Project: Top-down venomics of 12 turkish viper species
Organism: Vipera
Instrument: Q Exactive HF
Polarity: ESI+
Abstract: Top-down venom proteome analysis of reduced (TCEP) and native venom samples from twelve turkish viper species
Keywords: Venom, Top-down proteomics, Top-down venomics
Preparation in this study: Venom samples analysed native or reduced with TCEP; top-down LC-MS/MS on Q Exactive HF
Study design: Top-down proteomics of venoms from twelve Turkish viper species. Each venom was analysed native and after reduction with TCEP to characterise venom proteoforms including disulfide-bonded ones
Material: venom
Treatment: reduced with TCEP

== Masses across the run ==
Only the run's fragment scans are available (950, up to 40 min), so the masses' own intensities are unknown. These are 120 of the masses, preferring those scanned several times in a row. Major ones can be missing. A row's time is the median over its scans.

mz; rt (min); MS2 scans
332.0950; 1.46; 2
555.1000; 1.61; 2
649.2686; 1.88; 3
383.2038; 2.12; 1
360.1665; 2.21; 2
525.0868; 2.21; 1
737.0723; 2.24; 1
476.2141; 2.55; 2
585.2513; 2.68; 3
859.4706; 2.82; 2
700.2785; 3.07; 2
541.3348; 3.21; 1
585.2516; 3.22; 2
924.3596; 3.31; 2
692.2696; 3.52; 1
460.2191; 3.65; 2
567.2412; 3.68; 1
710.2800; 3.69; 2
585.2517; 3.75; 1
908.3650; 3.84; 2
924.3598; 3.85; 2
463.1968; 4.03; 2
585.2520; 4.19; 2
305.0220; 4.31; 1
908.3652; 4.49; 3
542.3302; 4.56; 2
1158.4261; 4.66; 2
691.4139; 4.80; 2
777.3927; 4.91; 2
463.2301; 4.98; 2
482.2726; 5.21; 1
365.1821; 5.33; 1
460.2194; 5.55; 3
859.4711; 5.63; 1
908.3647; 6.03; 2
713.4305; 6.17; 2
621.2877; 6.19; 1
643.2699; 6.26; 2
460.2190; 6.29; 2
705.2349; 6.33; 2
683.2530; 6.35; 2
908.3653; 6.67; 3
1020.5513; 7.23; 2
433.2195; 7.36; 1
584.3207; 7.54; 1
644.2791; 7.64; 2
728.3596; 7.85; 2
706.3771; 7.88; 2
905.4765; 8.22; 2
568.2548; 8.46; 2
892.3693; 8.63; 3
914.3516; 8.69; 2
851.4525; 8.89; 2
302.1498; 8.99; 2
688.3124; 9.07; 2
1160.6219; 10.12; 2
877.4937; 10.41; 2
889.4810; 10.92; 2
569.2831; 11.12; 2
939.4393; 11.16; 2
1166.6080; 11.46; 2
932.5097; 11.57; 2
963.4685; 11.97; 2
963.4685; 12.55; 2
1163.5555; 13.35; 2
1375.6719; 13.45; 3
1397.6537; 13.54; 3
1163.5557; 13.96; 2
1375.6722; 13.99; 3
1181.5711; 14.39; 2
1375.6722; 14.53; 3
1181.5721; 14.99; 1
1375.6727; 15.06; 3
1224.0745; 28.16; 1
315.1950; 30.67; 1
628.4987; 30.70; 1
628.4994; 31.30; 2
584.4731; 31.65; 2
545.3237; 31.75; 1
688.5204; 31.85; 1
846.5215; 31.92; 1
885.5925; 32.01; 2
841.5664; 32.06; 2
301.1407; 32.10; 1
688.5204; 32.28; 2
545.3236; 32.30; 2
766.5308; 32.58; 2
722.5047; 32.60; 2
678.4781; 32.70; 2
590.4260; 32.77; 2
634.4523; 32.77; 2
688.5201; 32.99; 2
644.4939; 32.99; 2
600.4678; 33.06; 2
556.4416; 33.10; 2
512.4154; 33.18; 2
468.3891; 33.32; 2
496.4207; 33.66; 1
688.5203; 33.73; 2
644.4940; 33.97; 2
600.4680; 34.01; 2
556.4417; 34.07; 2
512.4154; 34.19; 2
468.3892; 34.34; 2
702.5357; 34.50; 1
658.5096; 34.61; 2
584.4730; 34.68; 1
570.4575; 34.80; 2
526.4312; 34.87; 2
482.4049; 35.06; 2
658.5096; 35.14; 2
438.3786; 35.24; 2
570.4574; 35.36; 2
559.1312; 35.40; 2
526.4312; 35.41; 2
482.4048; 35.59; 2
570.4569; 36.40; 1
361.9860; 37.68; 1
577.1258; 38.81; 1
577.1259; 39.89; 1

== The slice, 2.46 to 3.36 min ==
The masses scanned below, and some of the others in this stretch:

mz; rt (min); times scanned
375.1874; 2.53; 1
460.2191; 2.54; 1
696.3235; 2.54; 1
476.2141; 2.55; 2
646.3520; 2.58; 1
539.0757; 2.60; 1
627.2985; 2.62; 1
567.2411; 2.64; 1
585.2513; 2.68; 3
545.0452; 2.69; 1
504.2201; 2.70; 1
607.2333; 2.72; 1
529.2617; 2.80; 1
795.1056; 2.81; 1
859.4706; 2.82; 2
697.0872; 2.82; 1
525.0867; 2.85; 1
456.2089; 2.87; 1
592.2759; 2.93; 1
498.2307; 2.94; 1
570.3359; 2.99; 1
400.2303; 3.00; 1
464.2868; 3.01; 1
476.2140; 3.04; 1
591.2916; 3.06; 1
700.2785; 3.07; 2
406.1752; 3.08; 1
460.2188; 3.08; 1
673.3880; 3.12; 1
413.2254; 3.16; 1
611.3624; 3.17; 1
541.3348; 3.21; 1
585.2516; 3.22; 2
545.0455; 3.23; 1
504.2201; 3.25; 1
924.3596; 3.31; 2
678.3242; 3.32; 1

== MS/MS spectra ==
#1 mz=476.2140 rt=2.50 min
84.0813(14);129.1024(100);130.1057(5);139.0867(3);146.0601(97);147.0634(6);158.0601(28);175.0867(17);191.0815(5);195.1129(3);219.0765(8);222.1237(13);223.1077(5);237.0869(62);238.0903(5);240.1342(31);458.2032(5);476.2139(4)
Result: Ion C22H30N5O7+, likely [M+H]+ of C22H29N5O7; structure open.
Annotated peaks:
- 84.0813: C5H10N+
- 129.1024: C6H13N2O+
- 146.0601: C9H8NO+
- 158.0601: C10H8NO+
- 175.0867: C10H11N2O+
- 191.0815: C10H11N2O2+
- 219.0765: C11H11N2O3+
- 222.1237: C11H16N3O2+
- 223.1077: C11H15N2O3+
- 237.0869: C11H13N2O4+
- 240.1342: C11H18N3O3+
- 458.2032: C22H28N5O6+ (loss of H2O)
- 476.2139: C22H30N5O7+ (precursor)
Structure candidates for C22H29N5O7 [M+H]+, most likely first:
- NCCCCC(NC(=O)C1CCC(=O)N1)C(=O)NC(CC1(O)C(=O)Nc2ccccc21)C(=O)O (in silico), p=19%
- none of these, p=81%

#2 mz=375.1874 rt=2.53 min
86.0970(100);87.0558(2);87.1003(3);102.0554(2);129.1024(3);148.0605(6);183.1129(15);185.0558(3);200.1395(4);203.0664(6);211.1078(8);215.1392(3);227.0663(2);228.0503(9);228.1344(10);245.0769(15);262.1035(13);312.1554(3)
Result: Ion C15H27N4O7+, likely [M+H]+ of C15H26N4O7; structure open.
Annotated peaks:
- 86.0970: C5H12N+
- 148.0605: C5H10NO4+
- 183.1129: C9H15N2O2+
- 200.1395: C9H18N3O2+
- 203.0664: C7H11N2O5+
- 211.1078: C10H15N2O3+
- 228.0503: C9H10NO6+
- 228.1344: C10H18N3O3+
- 245.0769: C9H13N2O6+
- 262.1035: C9H16N3O6+

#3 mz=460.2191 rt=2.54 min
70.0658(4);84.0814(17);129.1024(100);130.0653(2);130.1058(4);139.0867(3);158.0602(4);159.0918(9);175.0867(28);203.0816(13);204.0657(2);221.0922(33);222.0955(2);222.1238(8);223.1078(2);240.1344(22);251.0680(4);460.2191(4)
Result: Ion formula C22H30N5O6+; adduct and structure open.
Annotated peaks:
- 70.0658: C4H8N+
- 84.0814: C5H10N+
- 129.1024: C6H13N2O+
- 158.0602: C10H8NO+
- 159.0918: C10H11N2+
- 175.0867: C10H11N2O+
- 203.0816: C11H11N2O2+
- 221.0922: C11H13N2O3+
- 222.1238: C11H16N3O2+
- 240.1344: C11H18N3O3+
- 251.0680: C11H11N2O5+
- 460.2191: C22H30N5O6+ (precursor)

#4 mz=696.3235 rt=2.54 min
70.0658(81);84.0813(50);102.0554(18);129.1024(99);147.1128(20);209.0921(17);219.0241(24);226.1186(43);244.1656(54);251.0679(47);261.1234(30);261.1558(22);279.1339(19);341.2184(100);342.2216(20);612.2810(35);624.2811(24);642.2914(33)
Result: Small ions: 147.1128 C6H15N2O2+, 129.1024 C6H13N2O+, 102.0554 C4H8NO2+, 84.0813 C5H10N+, 70.0658 C4H8N+. No formula scored well. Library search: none.

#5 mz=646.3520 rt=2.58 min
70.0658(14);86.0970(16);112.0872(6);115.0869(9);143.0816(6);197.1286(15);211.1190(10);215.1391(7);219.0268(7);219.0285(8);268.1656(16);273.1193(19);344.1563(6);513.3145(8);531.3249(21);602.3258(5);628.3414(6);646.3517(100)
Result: Neutral losses: H2O to 628.3414. Candidate ion formulas, none certain: C35H45FN7O4+, score 0.70; C26H48N9O10+, score 0.17; C34H52N3O7S+, score 0.13. If right, neutral C35H44FN7O4, [M+H]+. Assuming C35H45FN7O4+: peaks explained: 628.3414 C35H43FN7O3+, 602.3258 C33H41FN7O3+, 344.1563 C22H19FN3+, 268.1656 C13H22N3O3+, 215.1391 C10H19N2O3+, 211.1190 C9H15N4O2+, 197.1286 C10H17N2O2+, 143.0816 C6H11N2O2+, 115.0869 C5H11N2O+, 112.0872 C5H10N3+, 86.0970 C5H12N+, 70.0658 C4H8N+. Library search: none.

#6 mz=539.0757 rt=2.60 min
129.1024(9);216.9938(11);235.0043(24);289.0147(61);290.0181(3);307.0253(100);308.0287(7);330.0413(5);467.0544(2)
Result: Small ions: 129.1024 C6H13N2O+. Candidate ion formulas, none certain: C19H20N2NaO15+, score 0.13. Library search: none.

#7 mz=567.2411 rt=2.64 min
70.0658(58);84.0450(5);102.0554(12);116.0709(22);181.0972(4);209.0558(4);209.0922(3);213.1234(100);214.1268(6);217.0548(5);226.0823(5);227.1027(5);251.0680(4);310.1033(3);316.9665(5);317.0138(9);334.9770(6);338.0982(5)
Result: Best ion formula, uncertain: C24H35N6O10+.
Annotated peaks:
- 70.0658: C4H8N+
- 84.0450: C4H6NO+
- 102.0554: C4H8NO2+
- 116.0709: C5H10NO2+
- 213.1234: C10H17N2O3+
- 226.0823: C9H12N3O4+
- 227.1027: C10H15N2O4+

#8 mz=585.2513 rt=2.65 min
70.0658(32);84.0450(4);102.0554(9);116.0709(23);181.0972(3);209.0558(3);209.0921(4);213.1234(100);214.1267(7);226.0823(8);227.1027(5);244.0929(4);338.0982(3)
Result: Ion C24H37N6O11+, likely [M+H]+ of C24H36N6O11; structure open.
Annotated peaks:
- 70.0658: C4H8N+
- 84.0450: C4H6NO+
- 102.0554: C4H8NO2+
- 116.0709: C5H10NO2+
- 209.0921: C10H13N2O3+
- 213.1234: C10H17N2O3+
- 226.0823: C9H12N3O4+
- 227.1027: C10H15N2O4+
- 244.0929: C9H14N3O5+
Structure candidates for C24H36N6O11 [M+H]+, most likely first:
- NC(=O)CC(NC(=O)C(N)CCC(=O)O)C(=O)NC(CCC(=O)O)C(=O)N1CCCC1C(=O)N1CCCC1C(=O)O (in silico), p=20%
- none of these, p=80%

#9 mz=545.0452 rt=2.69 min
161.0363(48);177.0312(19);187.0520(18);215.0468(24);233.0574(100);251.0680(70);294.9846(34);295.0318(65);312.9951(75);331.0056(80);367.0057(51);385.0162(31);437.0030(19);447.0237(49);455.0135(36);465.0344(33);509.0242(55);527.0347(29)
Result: Neutral losses: H2O to 527.0347, 2 H2O to 509.0242. No formula scored well. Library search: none.

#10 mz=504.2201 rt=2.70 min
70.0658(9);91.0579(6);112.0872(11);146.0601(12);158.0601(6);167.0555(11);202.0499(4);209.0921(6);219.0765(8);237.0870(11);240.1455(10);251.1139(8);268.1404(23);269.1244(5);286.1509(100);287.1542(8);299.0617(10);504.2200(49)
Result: Small ions: 112.0872 C5H10N3+, 70.0658 C4H8N+. Candidate ion formulas, none certain: C22H30N7O7+, score 0.18. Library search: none.

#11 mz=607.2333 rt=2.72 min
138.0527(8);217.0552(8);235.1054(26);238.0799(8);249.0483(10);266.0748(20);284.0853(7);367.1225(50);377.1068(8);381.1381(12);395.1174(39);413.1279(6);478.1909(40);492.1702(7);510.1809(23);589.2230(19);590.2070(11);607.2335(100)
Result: Elutes with scan 8, and the two masses fit one molecule, C24H36N6O11, as [M+H]+ there and [M+Na]+ here. The ion is then C24H36N6NaO11+.
Annotated peaks:
- 138.0527: C5H9NNaO2+
- 478.1909: C19H29N5NaO8+
- 492.1702: C19H27N5NaO9+
- 510.1809: C19H29N5NaO10+ (loss of C5H7NO)
- 589.2230: C24H34N6NaO10+ (loss of H2O)
- 590.2070: C24H33N5NaO11+ (loss of NH3)
- 607.2335: C24H36N6NaO11+ (precursor)

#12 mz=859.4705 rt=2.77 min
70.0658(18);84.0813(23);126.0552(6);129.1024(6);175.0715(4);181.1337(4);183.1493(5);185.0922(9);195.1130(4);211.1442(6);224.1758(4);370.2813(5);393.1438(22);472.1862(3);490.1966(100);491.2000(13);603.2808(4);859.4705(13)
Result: Best ion formula, uncertain: C37H67N10O11S+.
Annotated peaks:
- 70.0658: C4H8N+
- 84.0813: C5H10N+
- 126.0552: C6H8NO2+
- 129.1024: C6H13N2O+
- 181.1337: C10H17N2O+
- 183.1493: C10H19N2O+
- 185.0922: C8H13N2O3+
- 195.1130: C10H15N2O2+
- 211.1442: C11H19N2O2+
- 859.4705: C37H67N10O11S+ (precursor)

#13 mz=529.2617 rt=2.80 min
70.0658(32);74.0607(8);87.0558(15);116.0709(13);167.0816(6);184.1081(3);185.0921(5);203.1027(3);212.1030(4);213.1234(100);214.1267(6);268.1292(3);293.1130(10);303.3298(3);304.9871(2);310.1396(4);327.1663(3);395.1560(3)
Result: Small ions: 116.0709 C5H10NO2+, 87.0558 C3H7N2O+, 74.0607 C3H8NO+, 70.0658 C4H8N+. No formula scored well. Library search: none.

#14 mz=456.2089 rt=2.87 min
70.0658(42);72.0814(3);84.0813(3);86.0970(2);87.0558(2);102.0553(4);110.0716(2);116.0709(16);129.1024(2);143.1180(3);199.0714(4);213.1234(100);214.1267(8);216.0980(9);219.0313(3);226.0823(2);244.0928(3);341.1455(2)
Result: Ion formula C19H30N5O8+; adduct and structure open.
Annotated peaks:
- 70.0658: C4H8N+
- 102.0553: C4H8NO2+
- 116.0709: C5H10NO2+
- 213.1234: C10H17N2O3+
- 216.0980: C8H14N3O4+

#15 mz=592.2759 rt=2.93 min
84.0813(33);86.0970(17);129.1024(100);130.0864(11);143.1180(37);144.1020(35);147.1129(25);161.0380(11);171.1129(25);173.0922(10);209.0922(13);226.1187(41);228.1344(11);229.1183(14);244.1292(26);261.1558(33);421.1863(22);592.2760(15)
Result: Small ions: 173.0922 C7H13N2O3+, 147.1129 C6H15N2O2+, 130.0864 C6H12NO2+, 129.1024 C6H13N2O+, 86.0970 C5H12N+, 84.0813 C5H10N+. Candidate ion formulas, none certain: C31H38N5O7+, score 0.16. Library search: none.

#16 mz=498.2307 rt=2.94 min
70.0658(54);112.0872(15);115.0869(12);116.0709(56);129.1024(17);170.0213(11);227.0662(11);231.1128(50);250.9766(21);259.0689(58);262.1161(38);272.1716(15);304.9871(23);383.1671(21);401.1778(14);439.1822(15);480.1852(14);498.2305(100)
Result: Ion C20H32N7O8+, likely [M+H]+ of C20H31N7O8; structure open.
Annotated peaks:
- 70.0658: C4H8N+
- 112.0872: C5H10N3+
- 115.0869: C5H11N2O+
- 116.0709: C5H10NO2+
- 129.1024: C6H13N2O+
- 227.0662: C9H11N2O5+
- 231.1128: C13H15N2O2+
- 259.0689: C8H11N4O6+
- 262.1161: C8H16N5O5+
- 272.1716: C11H22N5O3+
- 383.1671: C15H23N6O6+
- 401.1778: C15H25N6O7+ (loss of C5H7NO)
- 498.2305: C20H32N7O8+ (precursor)

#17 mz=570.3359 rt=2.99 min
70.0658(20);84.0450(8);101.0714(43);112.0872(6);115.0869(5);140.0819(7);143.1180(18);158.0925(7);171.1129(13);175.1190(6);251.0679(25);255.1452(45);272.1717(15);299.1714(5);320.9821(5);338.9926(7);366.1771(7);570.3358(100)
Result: Small ions: 158.0925 C6H12N3O2+, 140.0819 C6H10N3O+, 115.0869 C5H11N2O+, 112.0872 C5H10N3+, 101.0714 C4H9N2O+, 84.0450 C4H6NO+, 70.0658 C4H8N+. No formula scored well. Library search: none.

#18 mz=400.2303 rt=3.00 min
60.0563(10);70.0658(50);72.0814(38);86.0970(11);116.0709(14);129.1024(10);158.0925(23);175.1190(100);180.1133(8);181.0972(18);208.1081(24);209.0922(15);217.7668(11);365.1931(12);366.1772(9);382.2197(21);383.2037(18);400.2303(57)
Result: Tentatively glutaminylprolylarginine, NC(=O)CCC(N)C(=O)N1CCCC1C(=O)NC(CCCN=C(N)N)C(=O)O or a related isomer (C16H29N7O5, [M+H]+). Class: Polypeptides.
Annotated peaks:
- 70.0658: C4H8N+
- 72.0814: C4H10N+
- 86.0970: C5H12N+
- 116.0709: C5H10NO2+
- 129.1024: C6H13N2O+
- 158.0925: C6H12N3O2+
- 175.1190: C6H15N4O2+
- 180.1133: C9H14N3O+
- 181.0972: C9H13N2O2+
- 208.1081: C10H14N3O2+
- 209.0922: C10H13N2O3+
- 365.1931: C16H25N6O4+ (loss of H2O + NH3)
- 382.2197: C16H28N7O4+ (loss of H2O)
- 383.2037: C16H27N6O5+ (loss of NH3)
- 400.2303: C16H30N7O5+ (precursor)

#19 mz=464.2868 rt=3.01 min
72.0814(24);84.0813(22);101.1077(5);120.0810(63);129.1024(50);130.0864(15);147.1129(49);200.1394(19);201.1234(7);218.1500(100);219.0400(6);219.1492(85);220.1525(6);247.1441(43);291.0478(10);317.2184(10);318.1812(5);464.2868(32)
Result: Ion C23H38N5O5+, likely [M+H]+ of C23H37N5O5; structure open. Class: Polypeptides.
Annotated peaks:
- 72.0814: C4H10N+
- 84.0813: C5H10N+
- 101.1077: C5H13N2+
- 120.0810: C8H10N+
- 129.1024: C6H13N2O+
- 130.0864: C6H12NO2+
- 147.1129: C6H15N2O2+
- 200.1394: C9H18N3O2+
- 201.1234: C9H17N2O3+
- 218.1500: C9H20N3O3+
- 219.0400: C10H7N2O4+
- 219.1492: C13H19N2O+
- 247.1441: C14H19N2O2+
- 317.2184: C14H29N4O4+
- 318.1812: C17H24N3O3+
- 464.2868: C23H38N5O5+ (precursor)

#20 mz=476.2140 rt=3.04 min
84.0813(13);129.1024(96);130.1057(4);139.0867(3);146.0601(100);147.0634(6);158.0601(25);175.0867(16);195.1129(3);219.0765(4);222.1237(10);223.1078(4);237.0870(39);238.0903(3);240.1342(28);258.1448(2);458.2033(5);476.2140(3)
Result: Ion C22H30N5O7+, likely [M+H]+ of C22H29N5O7; structure open.
Annotated peaks:
- 84.0813: C5H10N+
- 129.1024: C6H13N2O+
- 146.0601: C9H8NO+
- 158.0601: C10H8NO+
- 175.0867: C10H11N2O+
- 222.1237: C11H16N3O2+
- 237.0870: C11H13N2O4+
- 240.1342: C11H18N3O3+
- 458.2033: C22H28N5O6+ (loss of H2O)
- 476.2140: C22H30N5O7+ (precursor)
Structure candidates for C22H29N5O7 [M+H]+, most likely first:
- NCCCCC(NC(=O)C1CCC(=O)N1)C(=O)NC(CC1(O)C(=O)Nc2ccccc21)C(=O)O (in silico), p=19%
- none of these, p=81%

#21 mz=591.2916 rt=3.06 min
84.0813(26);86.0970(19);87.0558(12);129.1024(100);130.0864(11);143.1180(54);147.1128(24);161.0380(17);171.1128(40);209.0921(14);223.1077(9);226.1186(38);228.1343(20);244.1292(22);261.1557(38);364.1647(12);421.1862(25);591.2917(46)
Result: Small ions: 147.1128 C6H15N2O2+, 87.0558 C3H7N2O+, 86.0970 C5H12N+, 84.0813 C5H10N+. Candidate ion formulas, none certain: C31H39N6O6+, score 0.13. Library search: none.

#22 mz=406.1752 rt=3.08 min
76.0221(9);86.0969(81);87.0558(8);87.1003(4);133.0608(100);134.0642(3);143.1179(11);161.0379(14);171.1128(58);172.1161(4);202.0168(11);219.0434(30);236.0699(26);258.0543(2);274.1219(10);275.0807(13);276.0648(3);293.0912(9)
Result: Ion C15H28N5O6S+, likely [M+H]+ of C15H27N5O6S; structure open. Class: Polypeptides.
Annotated peaks:
- 76.0221: C2H6NS+
- 86.0969: C5H12N+
- 87.0558: C3H7N2O+
- 133.0608: C4H9N2O3+
- 143.1179: C7H15N2O+
- 161.0379: C5H9N2O2S+
- 171.1128: C8H15N2O2+
- 236.0699: C7H14N3O4S+
- 274.1219: C11H20N3O3S+
- 275.0807: C9H15N4O4S+
- 293.0912: C9H17N4O5S+

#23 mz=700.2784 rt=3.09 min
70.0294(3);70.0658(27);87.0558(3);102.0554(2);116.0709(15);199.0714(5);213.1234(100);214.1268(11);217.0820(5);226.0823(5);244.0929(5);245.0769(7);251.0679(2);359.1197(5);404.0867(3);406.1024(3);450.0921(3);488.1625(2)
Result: Ion C28H42N7O14+, likely [M+H]+ of C28H41N7O14; structure open. Class: Polypeptides.
Annotated peaks:
- 70.0658: C4H8N+
- 116.0709: C5H10NO2+
- 199.0714: C8H11N2O4+
- 213.1234: C10H17N2O3+
- 217.0820: C8H13N2O5+
- 226.0823: C9H12N3O4+
- 244.0929: C9H14N3O5+
- 245.0769: C9H13N2O6+
Structure candidates for C28H41N7O14 [M+H]+, most likely first:
- NC(=O)CC(NC(=O)C(CCC(=O)O)NC(=O)C(N)CC(=O)O)C(=O)NC(CCC(=O)O)C(=O)N1CCCC1C(=O)N1CCCC1C(=O)O (in silico), p=14%
- none of these, p=86%

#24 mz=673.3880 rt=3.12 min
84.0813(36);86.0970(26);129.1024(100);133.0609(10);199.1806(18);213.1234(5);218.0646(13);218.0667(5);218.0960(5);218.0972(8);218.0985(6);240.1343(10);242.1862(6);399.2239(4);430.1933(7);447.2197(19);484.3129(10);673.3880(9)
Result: Ion C29H53N8O10+, likely [M+H]+ of C29H52N8O10; structure open.
Annotated peaks:
- 84.0813: C5H10N+
- 86.0970: C5H12N+
- 129.1024: C6H13N2O+
- 133.0609: C4H9N2O3+
- 199.1806: C11H23N2O+
- 213.1234: C10H17N2O3+
- 218.0667: C8H12NO6+
- 218.0972: C16H12N+
- 240.1343: C11H18N3O3+
- 242.1862: C12H24N3O2+
- 447.2197: C17H31N6O8+
- 673.3880: C29H53N8O10+ (precursor)

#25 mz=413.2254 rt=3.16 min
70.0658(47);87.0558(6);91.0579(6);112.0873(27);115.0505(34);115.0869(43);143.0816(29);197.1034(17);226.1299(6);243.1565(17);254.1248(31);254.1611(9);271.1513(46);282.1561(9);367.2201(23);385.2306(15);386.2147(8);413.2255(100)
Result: Best ion formula, uncertain: C16H29N8O5+.
Annotated peaks:
- 70.0658: C4H8N+
- 87.0558: C3H7N2O+
- 112.0873: C5H10N3+
- 115.0505: C4H7N2O2+
- 115.0869: C5H11N2O+
- 143.0816: C6H11N2O2+
- 197.1034: C8H13N4O2+
- 226.1299: C9H16N5O2+
- 243.1565: C9H19N6O2+
- 254.1248: C10H16N5O3+
- 254.1611: C11H20N5O2+
- 271.1513: C10H19N6O3+
- 282.1561: C12H20N5O3+
- 367.2201: C15H27N8O3+ (loss of CH2O2)
- 385.2306: C15H29N8O4+ (loss of CO)
- 386.2147: C15H28N7O5+ (loss of HCN)
- 413.2255: C16H29N8O5+ (precursor)

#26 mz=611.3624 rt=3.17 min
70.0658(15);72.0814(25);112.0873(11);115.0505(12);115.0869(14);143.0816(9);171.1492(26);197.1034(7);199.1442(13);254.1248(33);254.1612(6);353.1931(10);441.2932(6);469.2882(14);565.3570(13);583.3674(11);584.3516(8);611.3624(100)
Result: Neutral losses: HCN to 584.3516, CO to 583.3674, CH2O2 to 565.3570. Candidate ion formulas, none certain: C32H45F2N8O2+, score 0.86. If right, neutral C32H44F2N8O2, [M+H]+. Assuming C32H45F2N8O2+: assigned product ions: 584.3516 C31H44F2N7O2+, 583.3674 C31H45F2N8O+, 565.3570 C31H43F2N8+, 353.1931 C23H26FO2+, 254.1612 C11H20N5O2+, 199.1442 C10H19N2O2+, 197.1034 C8H13N4O2+, 171.1492 C9H19N2O+, 143.0816 C6H11N2O2+, 115.0869 C5H11N2O+, 115.0505 C4H7N2O2+, 112.0873 C5H10N3+, 72.0814 C4H10N+, 70.0658 C4H8N+. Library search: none.

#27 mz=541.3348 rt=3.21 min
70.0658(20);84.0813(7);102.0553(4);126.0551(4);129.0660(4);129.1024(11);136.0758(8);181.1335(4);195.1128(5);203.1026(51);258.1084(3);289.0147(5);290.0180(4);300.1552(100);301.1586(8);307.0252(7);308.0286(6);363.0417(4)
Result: Small ions: 84.0813 C5H10N+, 70.0658 C4H8N+. No formula scored well. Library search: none.

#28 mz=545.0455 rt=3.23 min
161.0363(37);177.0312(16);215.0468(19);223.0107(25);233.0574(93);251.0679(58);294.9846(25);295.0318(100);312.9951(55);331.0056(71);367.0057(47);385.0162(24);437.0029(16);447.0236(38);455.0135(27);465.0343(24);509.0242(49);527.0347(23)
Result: No formula scored well. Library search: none.

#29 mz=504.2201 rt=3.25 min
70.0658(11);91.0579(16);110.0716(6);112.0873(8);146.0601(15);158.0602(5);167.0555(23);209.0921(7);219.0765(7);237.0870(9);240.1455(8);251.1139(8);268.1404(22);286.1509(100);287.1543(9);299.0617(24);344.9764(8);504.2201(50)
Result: Small ions: 112.0873 C5H10N3+, 110.0716 C5H8N3+, 70.0658 C4H8N+. No formula scored well. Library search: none.

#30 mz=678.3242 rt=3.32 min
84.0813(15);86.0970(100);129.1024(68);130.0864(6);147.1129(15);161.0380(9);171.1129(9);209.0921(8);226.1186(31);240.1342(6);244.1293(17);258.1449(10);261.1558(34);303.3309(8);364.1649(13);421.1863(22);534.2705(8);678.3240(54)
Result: Small ions: 147.1129 C6H15N2O2+, 129.1024 C6H13N2O+, 86.0970 C5H12N+, 84.0813 C5H10N+. Candidate ion formulas, none certain: C34H44N7O8+, score 0.19. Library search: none.

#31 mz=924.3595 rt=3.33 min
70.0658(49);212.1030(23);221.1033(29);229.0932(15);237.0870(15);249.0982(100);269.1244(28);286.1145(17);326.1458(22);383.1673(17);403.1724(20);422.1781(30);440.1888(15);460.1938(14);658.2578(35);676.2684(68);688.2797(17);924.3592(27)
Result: Small ions: 70.0658 C4H8N+. No formula scored well. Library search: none.

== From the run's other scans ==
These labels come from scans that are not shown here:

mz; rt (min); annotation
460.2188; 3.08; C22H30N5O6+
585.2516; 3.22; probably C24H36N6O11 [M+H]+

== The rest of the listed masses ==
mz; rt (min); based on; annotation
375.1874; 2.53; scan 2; probably C15H26N4O7 [M+H]+
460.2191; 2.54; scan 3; C22H30N5O6+
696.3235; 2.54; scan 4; no label
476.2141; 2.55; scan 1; probably C22H29N5O7 [M+H]+
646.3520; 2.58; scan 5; no label
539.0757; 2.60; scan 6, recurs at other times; no label (perhaps background, or a peak's tail)
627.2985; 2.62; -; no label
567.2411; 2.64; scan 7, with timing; probably [M+H-H2O]+ of the molecule that gives 585.2513 (C24H36N6O11)
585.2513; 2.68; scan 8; probably C24H36N6O11 [M+H]+
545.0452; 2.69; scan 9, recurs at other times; no label (perhaps background, or a peak's tail)
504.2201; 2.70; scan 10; no label
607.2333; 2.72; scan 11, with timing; probably [M+Na]+ of the molecule that gives 585.2513 (C24H36N6O11)
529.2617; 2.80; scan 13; no label
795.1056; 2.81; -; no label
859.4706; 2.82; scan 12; tentatively C37H67N10O11S+
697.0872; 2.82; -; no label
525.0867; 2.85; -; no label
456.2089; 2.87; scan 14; C19H30N5O8+
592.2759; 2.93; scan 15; no label
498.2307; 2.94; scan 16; probably C20H31N7O8 [M+H]+
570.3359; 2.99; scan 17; no label
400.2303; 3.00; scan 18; tentatively glutaminylprolylarginine or an isomer, C16H29N7O5 [M+H]+
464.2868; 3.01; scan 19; probably C23H37N5O5 [M+H]+
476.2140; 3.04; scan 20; probably C22H29N5O7 [M+H]+
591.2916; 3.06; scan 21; no label
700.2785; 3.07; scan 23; probably C28H41N7O14 [M+H]+
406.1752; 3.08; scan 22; probably C15H27N5O6S [M+H]+
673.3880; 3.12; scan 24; probably C29H52N8O10 [M+H]+
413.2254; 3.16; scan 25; tentatively C16H29N8O5+
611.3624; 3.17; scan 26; no label
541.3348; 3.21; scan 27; no label
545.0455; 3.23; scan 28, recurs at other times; no label (perhaps background, or a peak's tail)
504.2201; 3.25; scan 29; no label
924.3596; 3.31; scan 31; no label
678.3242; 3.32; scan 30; no label

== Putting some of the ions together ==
- At 2.68 min, 3 masses probably come from one molecule, C24H36N6O11: 585.2513 [M+H]+, 607.2333 [M+Na]+ and 567.2411 [M+H-H2O]+.